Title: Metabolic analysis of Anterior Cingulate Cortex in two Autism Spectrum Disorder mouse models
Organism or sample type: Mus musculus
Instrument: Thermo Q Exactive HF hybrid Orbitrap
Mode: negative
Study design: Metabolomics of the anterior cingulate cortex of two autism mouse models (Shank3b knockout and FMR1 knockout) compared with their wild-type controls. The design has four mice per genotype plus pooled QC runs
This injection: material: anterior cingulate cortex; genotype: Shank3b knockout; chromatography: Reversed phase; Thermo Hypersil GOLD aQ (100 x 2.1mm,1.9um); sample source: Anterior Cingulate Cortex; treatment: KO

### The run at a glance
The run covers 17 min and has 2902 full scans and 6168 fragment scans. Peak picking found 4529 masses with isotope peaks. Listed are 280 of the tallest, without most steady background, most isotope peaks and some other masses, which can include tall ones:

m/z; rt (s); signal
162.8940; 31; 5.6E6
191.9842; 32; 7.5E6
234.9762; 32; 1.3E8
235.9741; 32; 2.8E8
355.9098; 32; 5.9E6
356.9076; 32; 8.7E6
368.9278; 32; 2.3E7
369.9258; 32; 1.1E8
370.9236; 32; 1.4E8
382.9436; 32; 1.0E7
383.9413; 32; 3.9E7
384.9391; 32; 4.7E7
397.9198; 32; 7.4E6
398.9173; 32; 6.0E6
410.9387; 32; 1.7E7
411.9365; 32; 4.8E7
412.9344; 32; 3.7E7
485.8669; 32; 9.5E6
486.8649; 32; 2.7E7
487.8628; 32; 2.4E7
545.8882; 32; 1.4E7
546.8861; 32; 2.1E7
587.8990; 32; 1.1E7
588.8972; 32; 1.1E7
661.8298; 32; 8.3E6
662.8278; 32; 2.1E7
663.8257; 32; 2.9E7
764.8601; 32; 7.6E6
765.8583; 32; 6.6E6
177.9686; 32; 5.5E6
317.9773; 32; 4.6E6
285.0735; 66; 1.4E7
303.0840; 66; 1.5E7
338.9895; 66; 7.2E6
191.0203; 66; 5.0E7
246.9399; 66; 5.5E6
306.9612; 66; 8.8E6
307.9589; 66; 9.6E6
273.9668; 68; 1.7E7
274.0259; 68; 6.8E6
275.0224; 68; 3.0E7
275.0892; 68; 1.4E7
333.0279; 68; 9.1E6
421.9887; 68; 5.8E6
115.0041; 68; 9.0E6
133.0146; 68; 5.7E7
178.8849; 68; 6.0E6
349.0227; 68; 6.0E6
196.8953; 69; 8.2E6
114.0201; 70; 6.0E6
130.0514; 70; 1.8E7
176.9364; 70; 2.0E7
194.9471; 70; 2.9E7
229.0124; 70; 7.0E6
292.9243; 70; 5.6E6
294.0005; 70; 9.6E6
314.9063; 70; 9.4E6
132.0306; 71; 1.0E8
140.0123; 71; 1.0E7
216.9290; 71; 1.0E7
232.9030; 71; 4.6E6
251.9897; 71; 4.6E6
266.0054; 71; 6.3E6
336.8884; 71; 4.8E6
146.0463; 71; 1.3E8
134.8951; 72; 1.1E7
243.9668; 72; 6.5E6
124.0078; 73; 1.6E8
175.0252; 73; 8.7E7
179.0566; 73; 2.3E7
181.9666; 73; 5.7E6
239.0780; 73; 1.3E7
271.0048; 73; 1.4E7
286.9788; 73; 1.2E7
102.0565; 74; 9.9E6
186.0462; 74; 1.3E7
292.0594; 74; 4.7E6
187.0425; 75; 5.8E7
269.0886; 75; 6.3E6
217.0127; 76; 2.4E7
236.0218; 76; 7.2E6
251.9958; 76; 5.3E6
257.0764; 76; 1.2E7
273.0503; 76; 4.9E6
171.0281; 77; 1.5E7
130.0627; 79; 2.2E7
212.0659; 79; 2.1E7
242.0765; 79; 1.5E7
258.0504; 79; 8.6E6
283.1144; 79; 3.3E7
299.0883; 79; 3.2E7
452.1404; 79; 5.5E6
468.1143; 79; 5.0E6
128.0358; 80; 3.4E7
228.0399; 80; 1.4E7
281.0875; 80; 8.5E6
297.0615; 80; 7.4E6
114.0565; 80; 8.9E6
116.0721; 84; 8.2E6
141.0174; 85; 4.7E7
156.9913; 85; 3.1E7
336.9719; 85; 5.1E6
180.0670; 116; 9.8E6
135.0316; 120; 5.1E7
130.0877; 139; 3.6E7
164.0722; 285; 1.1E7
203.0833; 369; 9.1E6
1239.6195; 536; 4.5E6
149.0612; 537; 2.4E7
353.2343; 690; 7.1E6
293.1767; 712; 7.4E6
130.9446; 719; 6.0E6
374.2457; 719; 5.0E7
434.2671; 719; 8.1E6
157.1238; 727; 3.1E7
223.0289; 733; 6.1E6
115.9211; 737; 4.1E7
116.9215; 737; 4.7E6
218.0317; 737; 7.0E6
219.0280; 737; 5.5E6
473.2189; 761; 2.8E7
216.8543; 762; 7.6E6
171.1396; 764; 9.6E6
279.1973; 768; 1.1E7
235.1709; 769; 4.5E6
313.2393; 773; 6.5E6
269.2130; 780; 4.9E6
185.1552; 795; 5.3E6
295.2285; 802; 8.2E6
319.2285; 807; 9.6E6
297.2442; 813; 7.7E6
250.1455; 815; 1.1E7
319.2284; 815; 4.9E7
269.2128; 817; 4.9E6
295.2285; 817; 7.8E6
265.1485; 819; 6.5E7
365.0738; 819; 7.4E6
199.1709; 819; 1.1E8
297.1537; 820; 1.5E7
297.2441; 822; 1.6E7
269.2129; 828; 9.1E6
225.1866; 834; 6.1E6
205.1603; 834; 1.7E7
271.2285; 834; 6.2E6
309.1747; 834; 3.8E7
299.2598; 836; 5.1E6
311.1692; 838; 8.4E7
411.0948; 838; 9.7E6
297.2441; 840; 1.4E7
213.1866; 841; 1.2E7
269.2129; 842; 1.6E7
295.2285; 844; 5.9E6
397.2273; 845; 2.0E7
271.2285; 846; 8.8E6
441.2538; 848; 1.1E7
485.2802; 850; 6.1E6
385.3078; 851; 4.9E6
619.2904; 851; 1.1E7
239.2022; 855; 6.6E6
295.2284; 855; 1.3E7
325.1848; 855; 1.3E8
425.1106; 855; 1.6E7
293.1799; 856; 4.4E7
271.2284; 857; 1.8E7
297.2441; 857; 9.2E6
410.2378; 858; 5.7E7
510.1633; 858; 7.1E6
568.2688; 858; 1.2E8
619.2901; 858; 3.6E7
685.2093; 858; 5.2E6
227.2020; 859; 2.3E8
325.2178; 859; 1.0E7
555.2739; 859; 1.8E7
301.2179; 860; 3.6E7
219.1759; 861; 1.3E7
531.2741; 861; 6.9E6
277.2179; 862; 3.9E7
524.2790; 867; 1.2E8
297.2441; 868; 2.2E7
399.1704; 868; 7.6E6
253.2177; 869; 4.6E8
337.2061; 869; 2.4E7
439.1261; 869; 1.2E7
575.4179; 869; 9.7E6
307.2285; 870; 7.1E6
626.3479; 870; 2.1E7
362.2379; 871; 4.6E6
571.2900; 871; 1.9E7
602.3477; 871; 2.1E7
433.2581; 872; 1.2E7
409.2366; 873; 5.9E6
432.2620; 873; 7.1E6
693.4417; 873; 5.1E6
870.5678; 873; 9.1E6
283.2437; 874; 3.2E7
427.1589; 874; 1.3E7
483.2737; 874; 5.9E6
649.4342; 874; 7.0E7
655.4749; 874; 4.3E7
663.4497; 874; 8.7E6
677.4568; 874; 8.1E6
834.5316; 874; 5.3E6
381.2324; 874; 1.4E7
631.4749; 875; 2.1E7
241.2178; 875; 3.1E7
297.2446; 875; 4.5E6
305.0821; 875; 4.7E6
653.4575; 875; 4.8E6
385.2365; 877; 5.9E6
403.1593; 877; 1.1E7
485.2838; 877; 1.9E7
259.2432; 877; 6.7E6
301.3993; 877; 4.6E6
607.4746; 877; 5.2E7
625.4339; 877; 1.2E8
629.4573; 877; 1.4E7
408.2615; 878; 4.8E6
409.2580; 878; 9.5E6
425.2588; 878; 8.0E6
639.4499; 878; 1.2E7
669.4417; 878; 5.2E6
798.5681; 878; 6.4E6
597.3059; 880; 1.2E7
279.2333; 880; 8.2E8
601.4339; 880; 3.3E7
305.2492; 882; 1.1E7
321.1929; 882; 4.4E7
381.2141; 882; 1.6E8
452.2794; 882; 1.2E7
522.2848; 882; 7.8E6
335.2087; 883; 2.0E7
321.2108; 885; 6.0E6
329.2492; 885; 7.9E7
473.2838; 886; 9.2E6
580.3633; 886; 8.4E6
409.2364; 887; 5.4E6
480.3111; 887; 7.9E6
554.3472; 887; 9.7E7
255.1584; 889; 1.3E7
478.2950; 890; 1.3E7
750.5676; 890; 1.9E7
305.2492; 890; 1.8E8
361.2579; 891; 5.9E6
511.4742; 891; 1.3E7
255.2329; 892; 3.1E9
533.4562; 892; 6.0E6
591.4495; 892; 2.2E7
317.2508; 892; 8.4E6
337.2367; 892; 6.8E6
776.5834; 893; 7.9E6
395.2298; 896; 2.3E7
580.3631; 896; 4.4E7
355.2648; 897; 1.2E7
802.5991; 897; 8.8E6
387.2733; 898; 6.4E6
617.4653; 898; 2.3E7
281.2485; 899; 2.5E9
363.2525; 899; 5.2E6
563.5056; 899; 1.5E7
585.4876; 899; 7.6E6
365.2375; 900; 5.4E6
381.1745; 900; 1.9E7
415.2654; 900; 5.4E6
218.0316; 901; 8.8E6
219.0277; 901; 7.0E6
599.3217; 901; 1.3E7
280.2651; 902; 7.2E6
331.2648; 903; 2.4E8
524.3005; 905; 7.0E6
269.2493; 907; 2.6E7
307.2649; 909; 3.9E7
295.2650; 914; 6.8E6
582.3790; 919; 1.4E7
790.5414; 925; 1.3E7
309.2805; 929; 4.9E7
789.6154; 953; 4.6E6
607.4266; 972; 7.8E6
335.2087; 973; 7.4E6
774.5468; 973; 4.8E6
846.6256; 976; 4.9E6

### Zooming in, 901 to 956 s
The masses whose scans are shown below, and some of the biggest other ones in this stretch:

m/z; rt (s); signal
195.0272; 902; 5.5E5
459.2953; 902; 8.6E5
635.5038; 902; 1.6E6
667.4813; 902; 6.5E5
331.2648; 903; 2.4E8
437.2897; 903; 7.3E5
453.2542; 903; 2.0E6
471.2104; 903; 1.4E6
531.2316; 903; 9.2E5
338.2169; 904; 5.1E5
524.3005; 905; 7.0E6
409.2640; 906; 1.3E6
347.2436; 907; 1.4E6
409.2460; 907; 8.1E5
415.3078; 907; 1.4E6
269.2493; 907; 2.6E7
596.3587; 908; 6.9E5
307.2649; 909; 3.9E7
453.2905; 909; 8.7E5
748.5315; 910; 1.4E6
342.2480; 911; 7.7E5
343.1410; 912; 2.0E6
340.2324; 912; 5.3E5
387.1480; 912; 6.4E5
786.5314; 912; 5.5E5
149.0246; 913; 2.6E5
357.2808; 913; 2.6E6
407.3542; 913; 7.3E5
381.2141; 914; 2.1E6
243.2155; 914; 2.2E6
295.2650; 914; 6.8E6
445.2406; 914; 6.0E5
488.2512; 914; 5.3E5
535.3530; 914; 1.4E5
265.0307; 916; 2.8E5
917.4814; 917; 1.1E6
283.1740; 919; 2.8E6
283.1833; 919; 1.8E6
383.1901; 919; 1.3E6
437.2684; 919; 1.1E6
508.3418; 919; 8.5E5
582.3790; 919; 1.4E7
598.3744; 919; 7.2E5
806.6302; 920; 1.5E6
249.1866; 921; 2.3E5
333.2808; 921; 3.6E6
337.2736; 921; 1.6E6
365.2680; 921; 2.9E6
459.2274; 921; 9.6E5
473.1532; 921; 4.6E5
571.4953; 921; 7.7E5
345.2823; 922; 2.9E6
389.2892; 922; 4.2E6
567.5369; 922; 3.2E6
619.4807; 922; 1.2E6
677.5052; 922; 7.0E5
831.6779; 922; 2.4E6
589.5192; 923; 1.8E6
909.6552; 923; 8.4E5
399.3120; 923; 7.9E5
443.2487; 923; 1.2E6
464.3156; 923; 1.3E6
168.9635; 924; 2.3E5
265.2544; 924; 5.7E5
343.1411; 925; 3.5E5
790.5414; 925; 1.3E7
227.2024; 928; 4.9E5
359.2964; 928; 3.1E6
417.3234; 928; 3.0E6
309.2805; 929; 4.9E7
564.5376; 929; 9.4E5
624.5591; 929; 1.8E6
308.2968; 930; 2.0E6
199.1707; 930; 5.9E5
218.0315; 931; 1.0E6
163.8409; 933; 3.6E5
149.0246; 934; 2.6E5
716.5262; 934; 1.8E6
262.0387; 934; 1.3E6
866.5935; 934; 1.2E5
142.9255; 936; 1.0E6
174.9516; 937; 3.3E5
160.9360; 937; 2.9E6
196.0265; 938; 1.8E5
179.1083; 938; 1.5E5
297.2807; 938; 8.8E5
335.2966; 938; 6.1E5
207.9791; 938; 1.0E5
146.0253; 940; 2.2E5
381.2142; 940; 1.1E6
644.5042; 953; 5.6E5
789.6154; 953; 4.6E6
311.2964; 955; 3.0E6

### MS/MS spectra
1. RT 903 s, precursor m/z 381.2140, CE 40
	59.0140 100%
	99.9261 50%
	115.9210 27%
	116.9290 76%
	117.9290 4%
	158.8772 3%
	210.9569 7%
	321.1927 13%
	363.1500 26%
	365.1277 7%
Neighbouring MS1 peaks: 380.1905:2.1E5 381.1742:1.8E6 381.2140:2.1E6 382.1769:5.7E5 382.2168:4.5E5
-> Ion formula probably C17H33O9-. A better scan would help confirm this.

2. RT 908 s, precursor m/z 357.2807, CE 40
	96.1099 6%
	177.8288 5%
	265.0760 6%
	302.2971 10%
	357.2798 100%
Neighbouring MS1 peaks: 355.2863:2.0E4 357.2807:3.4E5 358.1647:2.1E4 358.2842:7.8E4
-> Ion formula probably C24H37O2-.

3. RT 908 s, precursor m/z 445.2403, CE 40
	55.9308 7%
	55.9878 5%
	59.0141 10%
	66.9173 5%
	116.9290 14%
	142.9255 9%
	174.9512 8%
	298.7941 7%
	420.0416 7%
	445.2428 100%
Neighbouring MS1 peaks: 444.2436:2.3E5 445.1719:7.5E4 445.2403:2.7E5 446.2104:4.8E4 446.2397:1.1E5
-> The ion is C20H42ClO6S-. Another ion of the same compound would help confirm this.

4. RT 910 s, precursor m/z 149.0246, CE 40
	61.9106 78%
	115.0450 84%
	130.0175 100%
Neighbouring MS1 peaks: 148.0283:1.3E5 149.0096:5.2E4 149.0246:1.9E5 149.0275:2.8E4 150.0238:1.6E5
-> Ion formula probably C8H5O3-. May be an in-source fragment. Some main peaks are unassigned, so the spectrum may be mixed.

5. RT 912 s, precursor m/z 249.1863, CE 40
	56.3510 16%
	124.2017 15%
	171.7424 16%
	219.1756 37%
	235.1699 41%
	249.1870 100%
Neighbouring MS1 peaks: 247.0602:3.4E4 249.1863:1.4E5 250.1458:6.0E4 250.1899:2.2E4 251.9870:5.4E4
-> The ion is C16H25O2-.

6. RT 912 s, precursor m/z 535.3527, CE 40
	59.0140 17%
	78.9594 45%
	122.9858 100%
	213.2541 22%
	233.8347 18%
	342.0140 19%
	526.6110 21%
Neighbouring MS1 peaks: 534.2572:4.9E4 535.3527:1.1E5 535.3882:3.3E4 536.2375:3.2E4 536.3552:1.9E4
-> Formula candidates: C26H52N2O7P- 0.42.

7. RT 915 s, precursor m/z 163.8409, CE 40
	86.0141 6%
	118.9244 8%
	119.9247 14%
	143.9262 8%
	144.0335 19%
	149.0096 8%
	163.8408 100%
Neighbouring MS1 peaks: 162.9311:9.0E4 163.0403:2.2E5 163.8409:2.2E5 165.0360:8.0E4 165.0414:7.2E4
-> Likely inorganic or metal-containing ion. Estimated probability 0.80.

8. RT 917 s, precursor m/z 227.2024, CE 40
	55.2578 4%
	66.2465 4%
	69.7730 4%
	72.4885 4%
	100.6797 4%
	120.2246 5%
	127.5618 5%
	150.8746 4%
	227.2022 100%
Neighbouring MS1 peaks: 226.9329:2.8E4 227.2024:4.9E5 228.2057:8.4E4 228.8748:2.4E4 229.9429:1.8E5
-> The ion is C14H27O2-. A better scan would help confirm this.

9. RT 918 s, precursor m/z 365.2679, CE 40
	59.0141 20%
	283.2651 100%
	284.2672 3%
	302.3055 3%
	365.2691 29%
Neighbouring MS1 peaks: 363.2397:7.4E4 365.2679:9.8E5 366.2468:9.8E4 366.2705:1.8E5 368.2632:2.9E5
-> Ion formula probably C20H38NaO4-. Another ion of the same compound would help confirm this. Estimated probability 0.64.
Annotated peaks:
- m/z 59.0141 C2H3O2-
- m/z 283.2651 C18H35O2-
- m/z 365.2691 C20H38NaO4- precursor

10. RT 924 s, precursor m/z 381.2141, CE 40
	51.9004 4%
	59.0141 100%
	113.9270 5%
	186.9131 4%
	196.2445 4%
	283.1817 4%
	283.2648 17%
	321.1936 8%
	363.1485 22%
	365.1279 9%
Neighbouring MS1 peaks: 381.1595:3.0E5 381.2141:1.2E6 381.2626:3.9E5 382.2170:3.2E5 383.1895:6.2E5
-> Formula candidates: C17H33O9- 0.39.

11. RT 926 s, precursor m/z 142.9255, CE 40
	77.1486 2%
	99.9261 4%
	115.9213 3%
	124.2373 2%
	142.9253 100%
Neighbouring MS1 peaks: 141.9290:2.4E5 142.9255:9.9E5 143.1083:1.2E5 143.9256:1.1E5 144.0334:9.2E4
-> Ion formula probably C3BrN2-.

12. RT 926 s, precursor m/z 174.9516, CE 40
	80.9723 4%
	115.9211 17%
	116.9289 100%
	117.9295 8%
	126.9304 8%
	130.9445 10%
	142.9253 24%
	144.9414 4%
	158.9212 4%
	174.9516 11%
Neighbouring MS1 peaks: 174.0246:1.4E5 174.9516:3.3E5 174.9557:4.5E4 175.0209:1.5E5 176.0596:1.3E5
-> Likely inorganic or metal-containing ion. Estimated probability 0.80.

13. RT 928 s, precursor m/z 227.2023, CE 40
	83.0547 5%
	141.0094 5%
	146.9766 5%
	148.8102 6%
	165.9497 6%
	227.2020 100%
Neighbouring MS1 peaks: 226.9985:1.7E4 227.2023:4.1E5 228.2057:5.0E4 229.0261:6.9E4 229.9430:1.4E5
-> The ion is C14H27O2-.

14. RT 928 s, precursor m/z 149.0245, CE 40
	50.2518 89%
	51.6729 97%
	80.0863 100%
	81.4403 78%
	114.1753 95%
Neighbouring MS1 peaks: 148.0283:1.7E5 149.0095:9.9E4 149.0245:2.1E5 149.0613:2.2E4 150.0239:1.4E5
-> Ion formula probably C8H5O3-. May be an in-source fragment. Some main peaks are unassigned, so the spectrum may be mixed.

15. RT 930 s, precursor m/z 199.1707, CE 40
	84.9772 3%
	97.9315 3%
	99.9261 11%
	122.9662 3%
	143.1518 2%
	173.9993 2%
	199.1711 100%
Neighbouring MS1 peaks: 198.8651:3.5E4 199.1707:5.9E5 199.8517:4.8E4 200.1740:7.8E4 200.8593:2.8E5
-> Ion formula probably C12H23O2-.

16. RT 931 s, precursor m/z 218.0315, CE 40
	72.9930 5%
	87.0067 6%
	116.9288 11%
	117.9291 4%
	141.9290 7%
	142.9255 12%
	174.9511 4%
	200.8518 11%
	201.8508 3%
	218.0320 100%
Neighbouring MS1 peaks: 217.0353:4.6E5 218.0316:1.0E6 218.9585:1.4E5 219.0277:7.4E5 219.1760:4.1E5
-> Likely inorganic or metal-containing ion. Estimated probability 0.80.

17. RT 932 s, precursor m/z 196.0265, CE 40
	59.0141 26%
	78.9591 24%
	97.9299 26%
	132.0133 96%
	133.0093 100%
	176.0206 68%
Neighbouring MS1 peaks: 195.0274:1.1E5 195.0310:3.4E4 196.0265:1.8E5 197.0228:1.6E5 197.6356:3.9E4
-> Neutral losses: HF to 176.0206.

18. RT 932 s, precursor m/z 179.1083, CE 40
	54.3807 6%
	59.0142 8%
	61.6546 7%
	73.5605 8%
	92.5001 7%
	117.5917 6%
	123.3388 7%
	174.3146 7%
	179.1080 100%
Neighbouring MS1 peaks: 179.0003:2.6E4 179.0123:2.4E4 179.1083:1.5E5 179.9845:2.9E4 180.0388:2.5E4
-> Ion formula probably C11H15O2-. A better scan would help confirm this.

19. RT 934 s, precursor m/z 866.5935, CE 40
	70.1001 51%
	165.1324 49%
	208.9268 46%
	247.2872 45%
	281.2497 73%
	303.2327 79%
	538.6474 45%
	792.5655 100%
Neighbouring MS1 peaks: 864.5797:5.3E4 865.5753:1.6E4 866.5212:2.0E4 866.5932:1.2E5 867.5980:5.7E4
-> Ion formula probably C48H85NO10P-.

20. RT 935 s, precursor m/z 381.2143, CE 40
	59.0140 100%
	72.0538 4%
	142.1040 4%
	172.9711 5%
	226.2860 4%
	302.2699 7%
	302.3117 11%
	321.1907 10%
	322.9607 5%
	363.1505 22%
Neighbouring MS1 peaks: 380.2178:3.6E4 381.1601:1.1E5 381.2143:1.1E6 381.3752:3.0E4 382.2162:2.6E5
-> Formula candidates: C17H33O9- 0.25.

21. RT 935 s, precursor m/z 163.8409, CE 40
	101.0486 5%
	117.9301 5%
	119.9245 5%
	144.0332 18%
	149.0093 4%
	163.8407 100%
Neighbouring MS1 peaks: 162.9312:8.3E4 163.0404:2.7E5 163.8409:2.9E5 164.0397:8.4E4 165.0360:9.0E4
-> Likely inorganic or metal-containing ion. A better scan would help confirm this. Estimated probability 0.78.

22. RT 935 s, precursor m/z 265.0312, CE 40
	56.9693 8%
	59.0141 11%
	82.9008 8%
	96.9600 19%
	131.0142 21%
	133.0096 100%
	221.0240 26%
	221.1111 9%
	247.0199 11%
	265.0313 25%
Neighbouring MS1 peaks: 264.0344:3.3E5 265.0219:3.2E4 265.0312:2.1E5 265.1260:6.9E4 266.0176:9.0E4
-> Neutral losses: H2O to 247.0199.

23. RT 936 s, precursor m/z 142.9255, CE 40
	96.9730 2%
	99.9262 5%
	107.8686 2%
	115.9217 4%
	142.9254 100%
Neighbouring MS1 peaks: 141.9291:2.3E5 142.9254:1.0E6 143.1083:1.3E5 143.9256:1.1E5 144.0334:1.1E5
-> Ion formula probably C3BrN2-. A better scan would help confirm this.

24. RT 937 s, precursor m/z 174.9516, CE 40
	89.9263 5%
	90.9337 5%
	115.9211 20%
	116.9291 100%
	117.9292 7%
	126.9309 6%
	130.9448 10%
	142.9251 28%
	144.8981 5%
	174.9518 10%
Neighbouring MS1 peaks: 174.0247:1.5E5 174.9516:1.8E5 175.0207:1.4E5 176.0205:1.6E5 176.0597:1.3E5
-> Likely inorganic or metal-containing ion. Estimated probability 0.80. The spectrum may be mixed.

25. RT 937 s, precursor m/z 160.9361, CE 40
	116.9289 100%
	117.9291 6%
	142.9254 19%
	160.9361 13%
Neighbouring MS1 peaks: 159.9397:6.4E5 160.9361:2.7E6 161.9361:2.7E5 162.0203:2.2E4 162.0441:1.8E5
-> Likely inorganic or metal-containing ion. Estimated probability 0.80.

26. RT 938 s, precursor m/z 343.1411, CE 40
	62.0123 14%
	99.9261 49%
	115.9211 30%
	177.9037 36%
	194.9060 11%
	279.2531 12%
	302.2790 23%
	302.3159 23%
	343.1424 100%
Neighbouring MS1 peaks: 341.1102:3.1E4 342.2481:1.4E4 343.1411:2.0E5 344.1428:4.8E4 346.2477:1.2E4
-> Likely metal adduct ion. A better scan would help confirm this. Estimated probability 0.75.

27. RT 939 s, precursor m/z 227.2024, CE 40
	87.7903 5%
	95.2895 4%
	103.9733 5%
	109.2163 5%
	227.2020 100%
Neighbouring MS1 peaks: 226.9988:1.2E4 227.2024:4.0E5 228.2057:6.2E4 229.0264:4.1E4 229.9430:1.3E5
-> Ion formula probably C14H27O2-. A better scan would help confirm this.

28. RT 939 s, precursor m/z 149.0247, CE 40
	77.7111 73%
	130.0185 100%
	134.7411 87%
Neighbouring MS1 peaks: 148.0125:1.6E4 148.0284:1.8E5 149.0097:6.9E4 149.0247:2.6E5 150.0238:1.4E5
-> Ion formula probably C8H5O3-. A better scan would help confirm this.

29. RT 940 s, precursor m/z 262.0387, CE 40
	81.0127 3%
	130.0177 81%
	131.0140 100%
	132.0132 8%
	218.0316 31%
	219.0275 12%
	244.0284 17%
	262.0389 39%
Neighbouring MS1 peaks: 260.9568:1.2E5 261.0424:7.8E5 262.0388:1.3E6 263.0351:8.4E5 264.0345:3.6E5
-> Likely metal adduct ion. Estimated probability 0.60.

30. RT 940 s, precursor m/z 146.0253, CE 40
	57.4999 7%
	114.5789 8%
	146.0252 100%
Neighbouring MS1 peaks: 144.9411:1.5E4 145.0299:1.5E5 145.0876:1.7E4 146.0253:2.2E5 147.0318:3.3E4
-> Ion formula probably C8H4NO2-. A better scan would help confirm this.

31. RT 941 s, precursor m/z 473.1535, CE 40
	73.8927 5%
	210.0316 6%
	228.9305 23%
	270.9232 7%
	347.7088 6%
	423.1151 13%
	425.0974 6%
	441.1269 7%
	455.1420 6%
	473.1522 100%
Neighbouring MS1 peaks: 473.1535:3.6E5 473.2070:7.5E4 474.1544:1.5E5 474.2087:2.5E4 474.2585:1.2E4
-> Neutral losses: H2O to 455.1420, CH4O to 441.1269.

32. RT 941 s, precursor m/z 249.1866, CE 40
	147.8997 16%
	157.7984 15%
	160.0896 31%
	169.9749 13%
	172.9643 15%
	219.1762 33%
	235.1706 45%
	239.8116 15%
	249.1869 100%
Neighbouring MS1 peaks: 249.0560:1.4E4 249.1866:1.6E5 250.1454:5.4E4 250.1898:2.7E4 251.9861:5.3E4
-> The ion is C16H25O2-. A better scan would help confirm this. Estimated probability 0.97.
Annotated peaks:
- m/z 160.0896 C11H12O-•
- m/z 219.1762 C15H23O-
- m/z 235.1706 C15H23O2-
- m/z 249.1869 C16H25O2- precursor

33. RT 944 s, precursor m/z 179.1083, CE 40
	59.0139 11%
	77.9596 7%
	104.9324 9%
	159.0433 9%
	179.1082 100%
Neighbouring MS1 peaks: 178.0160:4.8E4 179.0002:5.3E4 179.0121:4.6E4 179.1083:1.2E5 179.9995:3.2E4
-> The ion is C11H15O2-. The spectrum may be mixed.

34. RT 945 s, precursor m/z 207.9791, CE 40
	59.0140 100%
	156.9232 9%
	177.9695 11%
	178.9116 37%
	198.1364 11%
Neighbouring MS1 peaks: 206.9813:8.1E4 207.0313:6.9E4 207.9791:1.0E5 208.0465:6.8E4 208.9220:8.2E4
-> Neutral losses: CH2O to 177.9695.

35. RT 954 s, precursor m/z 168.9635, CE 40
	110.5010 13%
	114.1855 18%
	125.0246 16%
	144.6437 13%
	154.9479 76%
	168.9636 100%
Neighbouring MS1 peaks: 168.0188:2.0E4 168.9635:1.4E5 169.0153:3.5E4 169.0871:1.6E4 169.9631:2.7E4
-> Likely inorganic or metal-containing ion. A better scan would help confirm this. Estimated probability 0.78.

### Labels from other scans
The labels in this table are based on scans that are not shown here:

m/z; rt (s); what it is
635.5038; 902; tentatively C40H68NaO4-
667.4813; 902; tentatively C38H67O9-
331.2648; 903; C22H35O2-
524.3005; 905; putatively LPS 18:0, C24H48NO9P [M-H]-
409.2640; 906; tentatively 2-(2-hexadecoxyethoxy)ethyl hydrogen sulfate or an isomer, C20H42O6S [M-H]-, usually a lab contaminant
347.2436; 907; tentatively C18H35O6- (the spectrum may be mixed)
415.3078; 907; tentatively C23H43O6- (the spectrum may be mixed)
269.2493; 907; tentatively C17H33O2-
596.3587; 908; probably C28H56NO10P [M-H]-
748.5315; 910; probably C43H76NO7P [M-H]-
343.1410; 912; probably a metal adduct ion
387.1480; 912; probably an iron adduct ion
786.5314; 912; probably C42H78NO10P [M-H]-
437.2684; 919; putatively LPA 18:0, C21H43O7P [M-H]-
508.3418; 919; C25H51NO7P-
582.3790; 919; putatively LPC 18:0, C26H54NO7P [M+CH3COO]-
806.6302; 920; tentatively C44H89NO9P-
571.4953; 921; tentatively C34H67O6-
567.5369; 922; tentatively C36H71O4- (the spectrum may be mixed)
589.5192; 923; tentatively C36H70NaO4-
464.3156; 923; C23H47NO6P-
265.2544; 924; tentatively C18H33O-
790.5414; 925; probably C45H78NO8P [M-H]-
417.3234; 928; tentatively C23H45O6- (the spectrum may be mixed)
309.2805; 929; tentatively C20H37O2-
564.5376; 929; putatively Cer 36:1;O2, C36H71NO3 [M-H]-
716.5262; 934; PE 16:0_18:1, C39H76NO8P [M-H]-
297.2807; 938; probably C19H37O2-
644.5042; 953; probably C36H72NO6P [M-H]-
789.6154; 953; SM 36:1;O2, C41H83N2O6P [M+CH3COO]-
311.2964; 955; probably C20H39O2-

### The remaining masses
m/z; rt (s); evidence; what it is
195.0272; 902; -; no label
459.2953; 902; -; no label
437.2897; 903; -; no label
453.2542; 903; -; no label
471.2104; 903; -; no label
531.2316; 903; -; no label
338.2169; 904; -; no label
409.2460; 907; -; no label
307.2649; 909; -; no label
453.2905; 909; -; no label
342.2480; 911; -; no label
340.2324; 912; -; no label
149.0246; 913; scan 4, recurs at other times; tentatively C8H5O3- (the spectrum may be mixed) (perhaps background, or a peak's tail)
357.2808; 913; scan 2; tentatively C24H37O2-
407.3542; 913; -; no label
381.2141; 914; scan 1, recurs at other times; tentatively C17H33O9- (perhaps background, or a peak's tail)
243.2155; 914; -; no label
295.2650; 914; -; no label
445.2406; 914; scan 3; probably C20H42ClO6S-
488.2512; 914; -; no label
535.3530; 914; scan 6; no label
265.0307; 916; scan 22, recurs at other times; no label (perhaps background, or a peak's tail)
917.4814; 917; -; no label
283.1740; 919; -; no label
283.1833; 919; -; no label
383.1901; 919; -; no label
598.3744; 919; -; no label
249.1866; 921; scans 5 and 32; probably C16H25O2-
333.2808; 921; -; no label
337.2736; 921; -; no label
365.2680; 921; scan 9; tentatively C20H38NaO4-
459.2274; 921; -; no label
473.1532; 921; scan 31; no label
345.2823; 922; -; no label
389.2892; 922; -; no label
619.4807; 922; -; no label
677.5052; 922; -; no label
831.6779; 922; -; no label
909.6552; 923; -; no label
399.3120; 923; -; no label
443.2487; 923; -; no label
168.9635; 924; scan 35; probably an inorganic or metal-containing ion
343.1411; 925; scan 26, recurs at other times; probably a metal adduct ion (perhaps background, or a peak's tail)
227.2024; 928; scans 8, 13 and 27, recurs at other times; probably C14H27O2- (perhaps background, or a peak's tail)
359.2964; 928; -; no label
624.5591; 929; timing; probably [M+CH3COO]- of the molecule that gives 564.5376 (putatively Cer 36:1;O2)
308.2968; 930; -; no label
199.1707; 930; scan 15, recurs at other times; tentatively C12H23O2- (perhaps background, or a peak's tail)
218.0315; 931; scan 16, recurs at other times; probably an inorganic or metal-containing ion (perhaps background, or a peak's tail)
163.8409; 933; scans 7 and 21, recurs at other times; probably an inorganic or metal-containing ion (perhaps background, or a peak's tail)
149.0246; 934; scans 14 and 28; tentatively C8H5O3- (the spectrum may be mixed)
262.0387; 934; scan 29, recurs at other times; probably a metal adduct ion (perhaps background, or a peak's tail)
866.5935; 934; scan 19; tentatively C48H85NO10P-
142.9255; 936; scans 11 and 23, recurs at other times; tentatively C3BrN2- (perhaps background, or a peak's tail)
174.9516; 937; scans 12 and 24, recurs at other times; probably an inorganic or metal-containing ion (perhaps background, or a peak's tail)
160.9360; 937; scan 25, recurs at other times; probably an inorganic or metal-containing ion (perhaps background, or a peak's tail)
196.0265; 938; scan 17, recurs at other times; no label (perhaps background, or a peak's tail)
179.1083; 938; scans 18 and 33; tentatively C11H15O2-
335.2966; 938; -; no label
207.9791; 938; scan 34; no label
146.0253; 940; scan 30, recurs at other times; tentatively C8H4NO2- (perhaps background, or a peak's tail)
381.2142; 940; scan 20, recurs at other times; no label (perhaps background, or a peak's tail)

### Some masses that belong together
- At 929 s, 2 masses probably come from one molecule, putatively Cer 36:1;O2 (C36H71NO3): 564.5376 [M-H]- and 624.5591 [M+CH3COO]-.